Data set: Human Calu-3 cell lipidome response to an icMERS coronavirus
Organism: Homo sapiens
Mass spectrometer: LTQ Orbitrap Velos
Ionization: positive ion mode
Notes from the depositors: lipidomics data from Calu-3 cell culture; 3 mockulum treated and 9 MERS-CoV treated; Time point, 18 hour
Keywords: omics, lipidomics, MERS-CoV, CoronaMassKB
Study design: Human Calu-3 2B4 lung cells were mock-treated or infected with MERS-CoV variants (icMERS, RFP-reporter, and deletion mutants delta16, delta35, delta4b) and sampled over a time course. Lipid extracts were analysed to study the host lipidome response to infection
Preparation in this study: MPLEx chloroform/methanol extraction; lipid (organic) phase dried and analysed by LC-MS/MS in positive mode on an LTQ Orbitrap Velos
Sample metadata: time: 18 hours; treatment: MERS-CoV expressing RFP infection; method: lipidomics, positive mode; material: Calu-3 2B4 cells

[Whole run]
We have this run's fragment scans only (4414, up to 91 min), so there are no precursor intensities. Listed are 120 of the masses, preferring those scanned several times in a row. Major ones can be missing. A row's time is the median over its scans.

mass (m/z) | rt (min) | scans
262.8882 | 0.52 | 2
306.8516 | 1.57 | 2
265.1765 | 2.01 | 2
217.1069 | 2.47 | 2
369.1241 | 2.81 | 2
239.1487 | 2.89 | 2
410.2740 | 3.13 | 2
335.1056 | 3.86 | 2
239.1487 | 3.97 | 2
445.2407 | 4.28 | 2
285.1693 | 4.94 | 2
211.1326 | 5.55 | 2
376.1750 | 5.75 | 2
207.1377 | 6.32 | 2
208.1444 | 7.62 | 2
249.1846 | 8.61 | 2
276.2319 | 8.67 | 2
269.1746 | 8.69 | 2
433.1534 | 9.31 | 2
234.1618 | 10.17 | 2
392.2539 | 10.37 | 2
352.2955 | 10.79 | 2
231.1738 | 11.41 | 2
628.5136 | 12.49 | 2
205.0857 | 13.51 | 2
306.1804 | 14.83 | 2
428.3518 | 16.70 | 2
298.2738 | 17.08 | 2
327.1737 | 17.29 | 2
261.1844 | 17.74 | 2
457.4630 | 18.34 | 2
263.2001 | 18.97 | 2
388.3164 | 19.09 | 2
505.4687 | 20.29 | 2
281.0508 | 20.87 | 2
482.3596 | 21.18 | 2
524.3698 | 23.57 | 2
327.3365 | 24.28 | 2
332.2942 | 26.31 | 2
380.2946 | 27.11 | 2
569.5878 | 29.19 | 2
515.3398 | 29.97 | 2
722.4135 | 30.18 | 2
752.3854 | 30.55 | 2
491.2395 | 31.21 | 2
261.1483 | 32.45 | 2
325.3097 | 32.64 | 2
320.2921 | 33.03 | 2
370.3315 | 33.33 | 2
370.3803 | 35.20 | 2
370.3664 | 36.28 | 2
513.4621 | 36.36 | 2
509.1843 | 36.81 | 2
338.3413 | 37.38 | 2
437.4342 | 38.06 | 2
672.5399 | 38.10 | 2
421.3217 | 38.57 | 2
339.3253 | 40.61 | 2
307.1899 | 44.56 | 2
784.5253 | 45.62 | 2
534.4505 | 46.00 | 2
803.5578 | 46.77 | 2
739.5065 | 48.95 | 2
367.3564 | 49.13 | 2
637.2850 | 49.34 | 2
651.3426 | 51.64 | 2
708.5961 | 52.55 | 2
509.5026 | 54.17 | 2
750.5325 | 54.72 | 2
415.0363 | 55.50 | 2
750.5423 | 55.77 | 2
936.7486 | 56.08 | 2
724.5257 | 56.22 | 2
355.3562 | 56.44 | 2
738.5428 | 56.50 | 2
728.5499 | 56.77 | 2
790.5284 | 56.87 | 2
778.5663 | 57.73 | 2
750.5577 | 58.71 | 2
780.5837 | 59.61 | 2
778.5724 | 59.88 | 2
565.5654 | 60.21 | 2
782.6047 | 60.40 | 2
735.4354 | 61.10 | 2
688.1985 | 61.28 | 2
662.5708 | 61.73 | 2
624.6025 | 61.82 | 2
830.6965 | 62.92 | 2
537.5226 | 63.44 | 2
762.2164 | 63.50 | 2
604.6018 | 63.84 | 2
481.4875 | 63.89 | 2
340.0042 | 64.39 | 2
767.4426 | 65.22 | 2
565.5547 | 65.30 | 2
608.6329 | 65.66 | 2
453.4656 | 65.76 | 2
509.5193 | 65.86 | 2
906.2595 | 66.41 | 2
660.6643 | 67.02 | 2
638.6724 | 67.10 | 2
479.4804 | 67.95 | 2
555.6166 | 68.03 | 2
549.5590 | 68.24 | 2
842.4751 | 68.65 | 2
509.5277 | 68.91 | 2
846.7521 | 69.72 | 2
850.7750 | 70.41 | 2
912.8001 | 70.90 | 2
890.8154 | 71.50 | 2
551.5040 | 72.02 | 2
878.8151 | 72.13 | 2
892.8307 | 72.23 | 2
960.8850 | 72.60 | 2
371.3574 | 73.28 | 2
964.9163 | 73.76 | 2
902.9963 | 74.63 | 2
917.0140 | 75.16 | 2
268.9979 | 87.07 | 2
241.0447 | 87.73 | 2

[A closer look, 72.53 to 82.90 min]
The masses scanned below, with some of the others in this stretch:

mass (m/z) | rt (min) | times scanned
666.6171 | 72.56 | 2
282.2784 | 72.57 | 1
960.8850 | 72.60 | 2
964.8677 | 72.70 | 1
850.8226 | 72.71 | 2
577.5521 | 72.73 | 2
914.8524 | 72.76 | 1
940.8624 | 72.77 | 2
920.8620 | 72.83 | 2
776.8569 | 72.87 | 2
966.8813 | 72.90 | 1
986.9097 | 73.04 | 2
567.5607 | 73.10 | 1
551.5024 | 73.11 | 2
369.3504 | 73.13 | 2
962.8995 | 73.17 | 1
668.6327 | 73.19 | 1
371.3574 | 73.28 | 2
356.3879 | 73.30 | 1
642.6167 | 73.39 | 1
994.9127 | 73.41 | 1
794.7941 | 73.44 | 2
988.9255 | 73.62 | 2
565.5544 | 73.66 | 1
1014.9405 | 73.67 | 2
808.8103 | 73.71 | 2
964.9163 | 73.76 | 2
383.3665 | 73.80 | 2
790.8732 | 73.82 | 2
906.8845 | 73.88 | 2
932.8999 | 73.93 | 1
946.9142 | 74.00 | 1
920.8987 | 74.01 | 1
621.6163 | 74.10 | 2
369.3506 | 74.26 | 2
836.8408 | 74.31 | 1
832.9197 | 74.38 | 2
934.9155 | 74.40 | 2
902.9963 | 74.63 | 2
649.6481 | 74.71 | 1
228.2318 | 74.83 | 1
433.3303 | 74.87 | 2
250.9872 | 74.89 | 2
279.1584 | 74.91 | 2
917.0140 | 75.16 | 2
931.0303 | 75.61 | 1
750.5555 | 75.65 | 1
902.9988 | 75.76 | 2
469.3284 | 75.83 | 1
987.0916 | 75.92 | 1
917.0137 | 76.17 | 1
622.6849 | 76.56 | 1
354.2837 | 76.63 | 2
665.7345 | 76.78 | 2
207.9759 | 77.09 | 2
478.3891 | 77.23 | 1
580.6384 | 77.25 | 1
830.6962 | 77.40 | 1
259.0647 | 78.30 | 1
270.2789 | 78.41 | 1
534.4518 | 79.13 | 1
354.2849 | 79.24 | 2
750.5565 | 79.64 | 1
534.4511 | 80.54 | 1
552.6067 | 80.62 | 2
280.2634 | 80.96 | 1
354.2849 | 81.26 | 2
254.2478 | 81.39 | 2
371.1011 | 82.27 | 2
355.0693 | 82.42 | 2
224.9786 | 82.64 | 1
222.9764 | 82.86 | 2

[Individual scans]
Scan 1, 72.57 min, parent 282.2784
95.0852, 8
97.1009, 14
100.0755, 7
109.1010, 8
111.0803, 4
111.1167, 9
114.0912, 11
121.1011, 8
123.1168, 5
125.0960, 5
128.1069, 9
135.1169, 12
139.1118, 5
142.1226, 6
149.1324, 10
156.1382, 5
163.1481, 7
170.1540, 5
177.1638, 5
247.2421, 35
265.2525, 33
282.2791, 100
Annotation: A weak lead: FA 18:1 amide, C18H35NO, [M+H]+. Confidence 0.61.
Annotated peaks: m/z 95.0852 C7H11+; m/z 97.1009 C7H13+; m/z 100.0755 C5H10NO+; m/z 109.1010 C8H13+; m/z 111.0803 C7H11O+; m/z 111.1167 C8H15+; m/z 114.0912 C6H12NO+; m/z 121.1011 C9H13+; m/z 123.1168 C9H15+; m/z 125.0960 C8H13O+; m/z 128.1069 C7H14NO+; m/z 135.1169 C10H15+; m/z 139.1118 C9H15O+; m/z 142.1226 C8H16NO+; m/z 149.1324 C11H17+; m/z 156.1382 C9H18NO+; m/z 170.1540 C10H20NO+; m/z 247.2421 C18H31+ loss of H2O + NH3; m/z 265.2525 C18H33O+ loss of NH3; m/z 282.2791 C18H36NO+ (precursor)

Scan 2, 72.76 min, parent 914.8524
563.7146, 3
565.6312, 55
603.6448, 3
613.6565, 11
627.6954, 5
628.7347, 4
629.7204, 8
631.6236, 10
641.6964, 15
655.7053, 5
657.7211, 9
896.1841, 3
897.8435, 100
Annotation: Tentative composition C59H112NO5+. This scan alone may not settle the call.

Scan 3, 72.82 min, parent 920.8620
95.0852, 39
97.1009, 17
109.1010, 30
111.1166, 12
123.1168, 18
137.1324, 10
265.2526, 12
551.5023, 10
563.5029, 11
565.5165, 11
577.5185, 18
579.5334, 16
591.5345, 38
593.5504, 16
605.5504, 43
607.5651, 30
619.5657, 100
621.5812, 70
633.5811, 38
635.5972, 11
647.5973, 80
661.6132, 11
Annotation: Lipid: TG 55:1 (C58H110O6, [M+NH4]+). Only the total of carbons and double bonds is known.
Annotated peaks: m/z 95.0852 C7H11+; m/z 97.1009 C7H13+; m/z 109.1010 C8H13+; m/z 111.1166 C8H15+; m/z 123.1168 C9H15+; m/z 137.1324 C10H17+; m/z 265.2526 C18H33O+; m/z 551.5023 C35H67O4+; m/z 563.5029 C36H67O4+; m/z 565.5165 C36H69O4+; m/z 577.5185 C37H69O4+; m/z 579.5334 C37H71O4+; m/z 591.5345 C38H71O4+; m/z 593.5504 C38H73O4+; m/z 605.5504 C39H73O4+; m/z 607.5651 C39H75O4+; m/z 619.5657 C40H75O4+; m/z 621.5812 C40H77O4+; m/z 633.5811 C41H77O4+; m/z 635.5972 C41H79O4+; m/z 647.5973 C42H79O4+; m/z 661.6132 C43H81O4+

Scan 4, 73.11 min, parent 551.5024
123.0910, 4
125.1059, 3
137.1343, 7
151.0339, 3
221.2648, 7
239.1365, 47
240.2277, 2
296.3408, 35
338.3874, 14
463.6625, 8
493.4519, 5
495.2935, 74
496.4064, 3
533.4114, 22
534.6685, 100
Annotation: Ion formula C35H67O4+; adduct and structure open. This scan alone may not settle the call.

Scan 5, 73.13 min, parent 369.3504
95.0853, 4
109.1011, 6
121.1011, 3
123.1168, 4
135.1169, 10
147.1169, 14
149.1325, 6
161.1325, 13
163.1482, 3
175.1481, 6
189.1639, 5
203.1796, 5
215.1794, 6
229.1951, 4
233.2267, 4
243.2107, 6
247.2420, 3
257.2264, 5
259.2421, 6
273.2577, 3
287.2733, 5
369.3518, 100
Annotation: Ion formula C27H45+; adduct and structure open. Confidence 1.00. Likely class: Steroids and steroid derivatives.
Annotated peaks: m/z 95.0853 C7H11+; m/z 109.1011 C8H13+; m/z 121.1011 C9H13+; m/z 123.1168 C9H15+; m/z 135.1169 C10H15+; m/z 147.1169 C11H15+; m/z 149.1325 C11H17+; m/z 161.1325 C12H17+; m/z 163.1482 C12H19+; m/z 175.1481 C13H19+; m/z 189.1639 C14H21+; m/z 203.1796 C15H23+; m/z 215.1794 C16H23+; m/z 229.1951 C17H25+; m/z 233.2267 C17H29+; m/z 243.2107 C18H27+; m/z 247.2420 C18H31+; m/z 257.2264 C19H29+; m/z 259.2421 C19H31+; m/z 273.2577 C20H33+ loss of C7H12; m/z 287.2733 C21H35+ loss of C6H10; m/z 369.3518 C27H45+ (precursor)

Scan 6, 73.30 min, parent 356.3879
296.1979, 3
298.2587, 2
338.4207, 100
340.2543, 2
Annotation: Tentative composition C23H50NO+. This scan alone may not settle the call.

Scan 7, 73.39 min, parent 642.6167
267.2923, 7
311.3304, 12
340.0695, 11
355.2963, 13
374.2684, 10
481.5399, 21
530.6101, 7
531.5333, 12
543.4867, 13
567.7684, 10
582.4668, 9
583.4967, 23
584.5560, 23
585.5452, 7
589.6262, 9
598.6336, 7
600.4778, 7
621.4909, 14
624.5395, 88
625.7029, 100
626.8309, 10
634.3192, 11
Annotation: Tentative composition C43H80NO2+. This scan alone may not settle the call.

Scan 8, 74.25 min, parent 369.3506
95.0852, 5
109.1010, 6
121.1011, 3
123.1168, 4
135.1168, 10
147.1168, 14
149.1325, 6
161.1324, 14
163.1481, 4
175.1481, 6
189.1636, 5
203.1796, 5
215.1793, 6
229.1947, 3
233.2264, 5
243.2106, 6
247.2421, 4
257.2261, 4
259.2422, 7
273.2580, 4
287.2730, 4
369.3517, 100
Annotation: Ion formula C27H45+; adduct and structure open. Confidence 1.00. Likely class: Steroids and steroid derivatives.
Annotated peaks: m/z 95.0852 C7H11+; m/z 109.1010 C8H13+; m/z 121.1011 C9H13+; m/z 123.1168 C9H15+; m/z 135.1168 C10H15+; m/z 147.1168 C11H15+; m/z 149.1325 C11H17+; m/z 161.1324 C12H17+; m/z 163.1481 C12H19+; m/z 175.1481 C13H19+; m/z 189.1636 C14H21+; m/z 203.1796 C15H23+; m/z 215.1793 C16H23+; m/z 229.1947 C17H25+; m/z 233.2264 C17H29+; m/z 243.2106 C18H27+; m/z 247.2421 C18H31+; m/z 257.2261 C19H29+; m/z 259.2422 C19H31+; m/z 273.2580 C20H33+ loss of C7H12; m/z 287.2730 C21H35+ loss of C6H10; m/z 369.3517 C27H45+ (precursor)

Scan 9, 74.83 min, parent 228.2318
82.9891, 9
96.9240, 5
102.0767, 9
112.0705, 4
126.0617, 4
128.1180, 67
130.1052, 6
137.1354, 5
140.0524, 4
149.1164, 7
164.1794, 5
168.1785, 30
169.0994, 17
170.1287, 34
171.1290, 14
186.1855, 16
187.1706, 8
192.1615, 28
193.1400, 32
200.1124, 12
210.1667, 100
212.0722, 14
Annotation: Tentative composition C14H30NO+. Some main peaks are unassigned, so the spectrum may be mixed.

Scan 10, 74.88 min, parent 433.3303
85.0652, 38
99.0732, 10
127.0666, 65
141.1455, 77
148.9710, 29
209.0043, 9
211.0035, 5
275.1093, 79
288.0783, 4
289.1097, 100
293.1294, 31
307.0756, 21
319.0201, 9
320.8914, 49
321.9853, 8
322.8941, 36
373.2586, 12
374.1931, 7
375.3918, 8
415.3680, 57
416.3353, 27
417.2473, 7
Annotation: Tentative composition C27H45O4+. Some main peaks are unassigned, so the spectrum may be mixed.

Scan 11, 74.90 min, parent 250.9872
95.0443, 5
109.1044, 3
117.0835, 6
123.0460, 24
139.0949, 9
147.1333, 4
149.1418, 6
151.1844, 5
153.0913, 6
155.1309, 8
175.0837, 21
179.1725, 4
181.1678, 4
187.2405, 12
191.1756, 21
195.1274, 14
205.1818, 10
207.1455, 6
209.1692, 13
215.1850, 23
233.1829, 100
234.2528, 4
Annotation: Likely inorganic or metal-containing ion. This scan alone may not settle the call. Confidence 0.78.

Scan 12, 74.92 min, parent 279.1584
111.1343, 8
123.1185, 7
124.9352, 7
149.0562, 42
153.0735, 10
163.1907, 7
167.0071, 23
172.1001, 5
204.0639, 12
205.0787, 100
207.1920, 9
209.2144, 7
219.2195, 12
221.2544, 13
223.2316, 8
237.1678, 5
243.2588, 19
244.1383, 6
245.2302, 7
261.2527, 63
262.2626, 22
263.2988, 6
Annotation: Ion formula C16H23O4+; adduct and structure open. This scan alone may not settle the call. Some main peaks are unassigned, so the spectrum may be mixed.

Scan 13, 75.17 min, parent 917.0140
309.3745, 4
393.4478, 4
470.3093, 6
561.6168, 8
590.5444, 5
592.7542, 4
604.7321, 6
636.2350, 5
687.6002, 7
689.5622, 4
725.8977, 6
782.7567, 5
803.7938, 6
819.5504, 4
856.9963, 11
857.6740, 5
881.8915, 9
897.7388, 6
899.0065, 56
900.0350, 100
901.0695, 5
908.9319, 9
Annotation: Precursor loses H2O to 899.0065, C2H4O2 to 856.9963. No confident formula. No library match.

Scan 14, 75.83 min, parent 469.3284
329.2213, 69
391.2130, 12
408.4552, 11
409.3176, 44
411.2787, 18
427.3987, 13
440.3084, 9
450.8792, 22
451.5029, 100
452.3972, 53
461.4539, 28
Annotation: Tentative composition C28H46NaO4+. Another ion of the same compound would help confirm this.

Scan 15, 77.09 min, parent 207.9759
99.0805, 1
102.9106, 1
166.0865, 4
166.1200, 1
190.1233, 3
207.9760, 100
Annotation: No confident formula. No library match.

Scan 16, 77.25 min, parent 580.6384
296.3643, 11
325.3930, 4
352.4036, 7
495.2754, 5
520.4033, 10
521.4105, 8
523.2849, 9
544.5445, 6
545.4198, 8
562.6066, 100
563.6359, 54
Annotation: Tentative composition C39H82NO+. Confidence 0.71.

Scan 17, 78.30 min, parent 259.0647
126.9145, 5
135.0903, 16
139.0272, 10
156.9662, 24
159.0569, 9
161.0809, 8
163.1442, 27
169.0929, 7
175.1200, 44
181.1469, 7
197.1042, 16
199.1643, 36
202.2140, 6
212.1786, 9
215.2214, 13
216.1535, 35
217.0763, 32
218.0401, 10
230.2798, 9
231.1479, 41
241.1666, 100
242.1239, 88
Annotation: Small ions: 161.0809 C7H13O4+. No confident formula. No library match.

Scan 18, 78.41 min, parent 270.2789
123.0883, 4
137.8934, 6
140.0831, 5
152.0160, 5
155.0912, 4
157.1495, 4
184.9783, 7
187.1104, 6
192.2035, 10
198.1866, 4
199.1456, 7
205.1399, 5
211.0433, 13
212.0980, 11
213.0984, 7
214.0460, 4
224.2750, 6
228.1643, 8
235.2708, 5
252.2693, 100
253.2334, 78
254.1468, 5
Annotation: Likely formula C17H35NO ([M+H]+, ion C17H36NO+).

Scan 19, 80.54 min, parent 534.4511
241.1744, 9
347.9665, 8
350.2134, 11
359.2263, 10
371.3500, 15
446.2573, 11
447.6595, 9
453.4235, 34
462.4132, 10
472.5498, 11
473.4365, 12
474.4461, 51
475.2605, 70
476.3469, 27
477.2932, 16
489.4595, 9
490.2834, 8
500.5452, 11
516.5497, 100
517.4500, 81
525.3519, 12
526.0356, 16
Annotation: Tentative composition C33H60NO4+.

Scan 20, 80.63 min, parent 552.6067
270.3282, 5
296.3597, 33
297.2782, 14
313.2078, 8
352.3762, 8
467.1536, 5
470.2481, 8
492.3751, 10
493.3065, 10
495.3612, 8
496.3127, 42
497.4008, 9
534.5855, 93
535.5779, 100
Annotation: Tentative composition C37H78NO+. This scan alone may not settle the call.

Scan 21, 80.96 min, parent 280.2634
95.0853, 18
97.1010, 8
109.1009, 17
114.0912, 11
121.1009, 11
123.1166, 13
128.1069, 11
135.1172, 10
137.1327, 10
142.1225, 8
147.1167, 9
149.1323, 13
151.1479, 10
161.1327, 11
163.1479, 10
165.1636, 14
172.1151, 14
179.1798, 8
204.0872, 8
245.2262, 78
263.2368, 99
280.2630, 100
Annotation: Likely the lipid FA 18:2 amide (C18H33NO, [M+H]+). Confidence 0.84.
Annotated peaks: m/z 95.0853 C7H11+; m/z 97.1010 C7H13+; m/z 109.1009 C8H13+; m/z 114.0912 C6H12NO+; m/z 121.1009 C9H13+; m/z 123.1166 C9H15+; m/z 128.1069 C7H14NO+; m/z 135.1172 C10H15+; m/z 137.1327 C10H17+; m/z 142.1225 C8H16NO+; m/z 147.1167 C11H15+; m/z 149.1323 C11H17+; m/z 151.1479 C11H19+; m/z 163.1479 C12H19+; m/z 165.1636 C12H21+; m/z 179.1798 C13H23+; m/z 245.2262 C18H29+ loss of H2O + NH3; m/z 263.2368 C18H31O+ loss of NH3; m/z 280.2630 C18H34NO+ (precursor)

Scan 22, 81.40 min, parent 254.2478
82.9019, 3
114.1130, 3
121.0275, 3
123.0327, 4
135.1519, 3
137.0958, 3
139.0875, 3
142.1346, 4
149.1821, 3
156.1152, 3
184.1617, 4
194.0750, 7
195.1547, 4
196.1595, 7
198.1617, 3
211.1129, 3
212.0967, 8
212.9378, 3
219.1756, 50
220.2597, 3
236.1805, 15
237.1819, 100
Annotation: Ion formula C16H32NO+; adduct and structure open. This scan alone may not settle the call. Some main peaks are unassigned, so the spectrum may be mixed.

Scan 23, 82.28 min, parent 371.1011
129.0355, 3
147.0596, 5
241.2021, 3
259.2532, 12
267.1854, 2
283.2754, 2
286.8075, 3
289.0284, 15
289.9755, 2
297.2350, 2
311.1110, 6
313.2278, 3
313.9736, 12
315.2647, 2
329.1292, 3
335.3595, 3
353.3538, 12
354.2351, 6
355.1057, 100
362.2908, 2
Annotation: Likely siloxane background ion. This scan alone may not settle the call. Confidence 0.93.

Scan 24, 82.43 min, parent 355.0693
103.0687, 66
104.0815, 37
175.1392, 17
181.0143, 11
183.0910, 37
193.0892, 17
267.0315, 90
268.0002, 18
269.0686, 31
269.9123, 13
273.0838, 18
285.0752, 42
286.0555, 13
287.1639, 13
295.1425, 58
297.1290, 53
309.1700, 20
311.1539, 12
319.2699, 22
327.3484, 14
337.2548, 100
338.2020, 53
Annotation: Likely siloxane background ion. This scan alone may not settle the call. Confidence 0.93.

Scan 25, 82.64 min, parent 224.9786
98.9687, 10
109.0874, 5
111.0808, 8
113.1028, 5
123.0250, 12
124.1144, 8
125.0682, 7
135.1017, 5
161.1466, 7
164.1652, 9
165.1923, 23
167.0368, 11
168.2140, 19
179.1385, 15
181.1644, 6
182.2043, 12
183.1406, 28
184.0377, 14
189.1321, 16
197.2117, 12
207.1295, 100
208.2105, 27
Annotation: No confident formula. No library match.

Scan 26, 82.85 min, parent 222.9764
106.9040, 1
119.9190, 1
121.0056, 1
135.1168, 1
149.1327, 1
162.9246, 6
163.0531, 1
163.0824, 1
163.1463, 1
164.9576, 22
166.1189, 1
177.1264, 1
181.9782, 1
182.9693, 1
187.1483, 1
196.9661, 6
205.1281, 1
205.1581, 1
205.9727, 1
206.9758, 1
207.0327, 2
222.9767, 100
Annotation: Likely inorganic or metal-containing ion. Confidence 0.80.

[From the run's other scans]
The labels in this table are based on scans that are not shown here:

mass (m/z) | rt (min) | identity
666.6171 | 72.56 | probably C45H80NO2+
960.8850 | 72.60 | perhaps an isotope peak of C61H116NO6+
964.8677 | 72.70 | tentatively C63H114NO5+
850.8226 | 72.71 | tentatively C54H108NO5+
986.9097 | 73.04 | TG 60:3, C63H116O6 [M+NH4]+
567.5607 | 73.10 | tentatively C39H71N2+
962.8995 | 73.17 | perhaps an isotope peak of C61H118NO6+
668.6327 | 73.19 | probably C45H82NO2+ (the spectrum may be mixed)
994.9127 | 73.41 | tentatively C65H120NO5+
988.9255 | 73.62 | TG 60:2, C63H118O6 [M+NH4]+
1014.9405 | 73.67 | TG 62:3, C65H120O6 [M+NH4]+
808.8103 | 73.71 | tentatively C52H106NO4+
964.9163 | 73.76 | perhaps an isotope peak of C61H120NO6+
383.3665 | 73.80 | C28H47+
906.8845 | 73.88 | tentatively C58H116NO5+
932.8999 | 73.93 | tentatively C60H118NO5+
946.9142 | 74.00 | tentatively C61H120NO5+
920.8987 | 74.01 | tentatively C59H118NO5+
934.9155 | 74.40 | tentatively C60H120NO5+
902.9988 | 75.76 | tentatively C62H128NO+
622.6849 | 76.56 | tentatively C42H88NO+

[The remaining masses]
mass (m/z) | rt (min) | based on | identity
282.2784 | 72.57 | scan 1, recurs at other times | tentatively FA 18:1 amide, C18H35NO [M+H]+, usually a lab contaminant (perhaps background, or a peak's tail)
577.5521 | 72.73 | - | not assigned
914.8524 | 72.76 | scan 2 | tentatively C59H112NO5+
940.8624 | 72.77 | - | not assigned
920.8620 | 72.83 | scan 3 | TG 55:1, C58H110O6 [M+NH4]+
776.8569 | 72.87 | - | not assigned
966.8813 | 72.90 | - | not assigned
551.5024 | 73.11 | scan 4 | probably C35H67O4+
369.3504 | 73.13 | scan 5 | C27H45+
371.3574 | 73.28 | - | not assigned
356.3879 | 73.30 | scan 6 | tentatively C23H50NO+
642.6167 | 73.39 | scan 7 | tentatively C43H80NO2+
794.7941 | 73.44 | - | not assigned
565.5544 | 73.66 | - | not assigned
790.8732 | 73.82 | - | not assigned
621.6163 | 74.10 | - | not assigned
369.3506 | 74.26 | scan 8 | C27H45+
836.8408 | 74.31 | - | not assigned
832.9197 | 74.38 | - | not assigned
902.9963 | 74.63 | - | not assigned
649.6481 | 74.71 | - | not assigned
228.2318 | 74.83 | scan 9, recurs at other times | tentatively C14H30NO+ (the spectrum may be mixed) (perhaps background, or a peak's tail)
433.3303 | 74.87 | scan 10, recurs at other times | tentatively C27H45O4+ (the spectrum may be mixed) (perhaps background, or a peak's tail)
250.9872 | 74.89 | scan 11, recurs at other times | probably an inorganic or metal-containing ion (perhaps background, or a peak's tail)
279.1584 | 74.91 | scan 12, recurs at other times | probably C16H23O4+ (the spectrum may be mixed) (perhaps background, or a peak's tail)
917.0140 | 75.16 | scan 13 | not assigned
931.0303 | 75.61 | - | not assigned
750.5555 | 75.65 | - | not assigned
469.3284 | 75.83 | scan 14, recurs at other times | tentatively C28H46NaO4+ (perhaps background, or a peak's tail)
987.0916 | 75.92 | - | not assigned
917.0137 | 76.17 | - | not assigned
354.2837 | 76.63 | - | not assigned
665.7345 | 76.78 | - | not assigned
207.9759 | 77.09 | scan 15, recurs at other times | not assigned (perhaps background, or a peak's tail)
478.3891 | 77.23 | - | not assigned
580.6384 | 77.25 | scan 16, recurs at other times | tentatively C39H82NO+ (perhaps background, or a peak's tail)
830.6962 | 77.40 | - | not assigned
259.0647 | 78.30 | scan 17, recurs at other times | not assigned (perhaps background, or a peak's tail)
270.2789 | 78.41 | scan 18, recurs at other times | probably C17H35NO [M+H]+ (perhaps background, or a peak's tail)
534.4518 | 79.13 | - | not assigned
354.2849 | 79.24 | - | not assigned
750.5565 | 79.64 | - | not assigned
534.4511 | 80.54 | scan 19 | tentatively C33H60NO4+
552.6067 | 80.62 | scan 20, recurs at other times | tentatively C37H78NO+ (perhaps background, or a peak's tail)
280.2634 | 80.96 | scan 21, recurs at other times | likely FA 18:2 amide, C18H33NO [M+H]+ (perhaps background, or a peak's tail)
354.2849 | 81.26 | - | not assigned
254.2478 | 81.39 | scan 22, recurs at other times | probably C16H32NO+ (the spectrum may be mixed) (perhaps background, or a peak's tail)
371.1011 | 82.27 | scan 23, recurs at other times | probably a siloxane background ion (perhaps background, or a peak's tail)
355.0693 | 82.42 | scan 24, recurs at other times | probably a siloxane background ion (perhaps background, or a peak's tail)
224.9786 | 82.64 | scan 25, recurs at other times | not assigned (perhaps background, or a peak's tail)
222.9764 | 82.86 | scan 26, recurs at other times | probably an inorganic or metal-containing ion (perhaps background, or a peak's tail)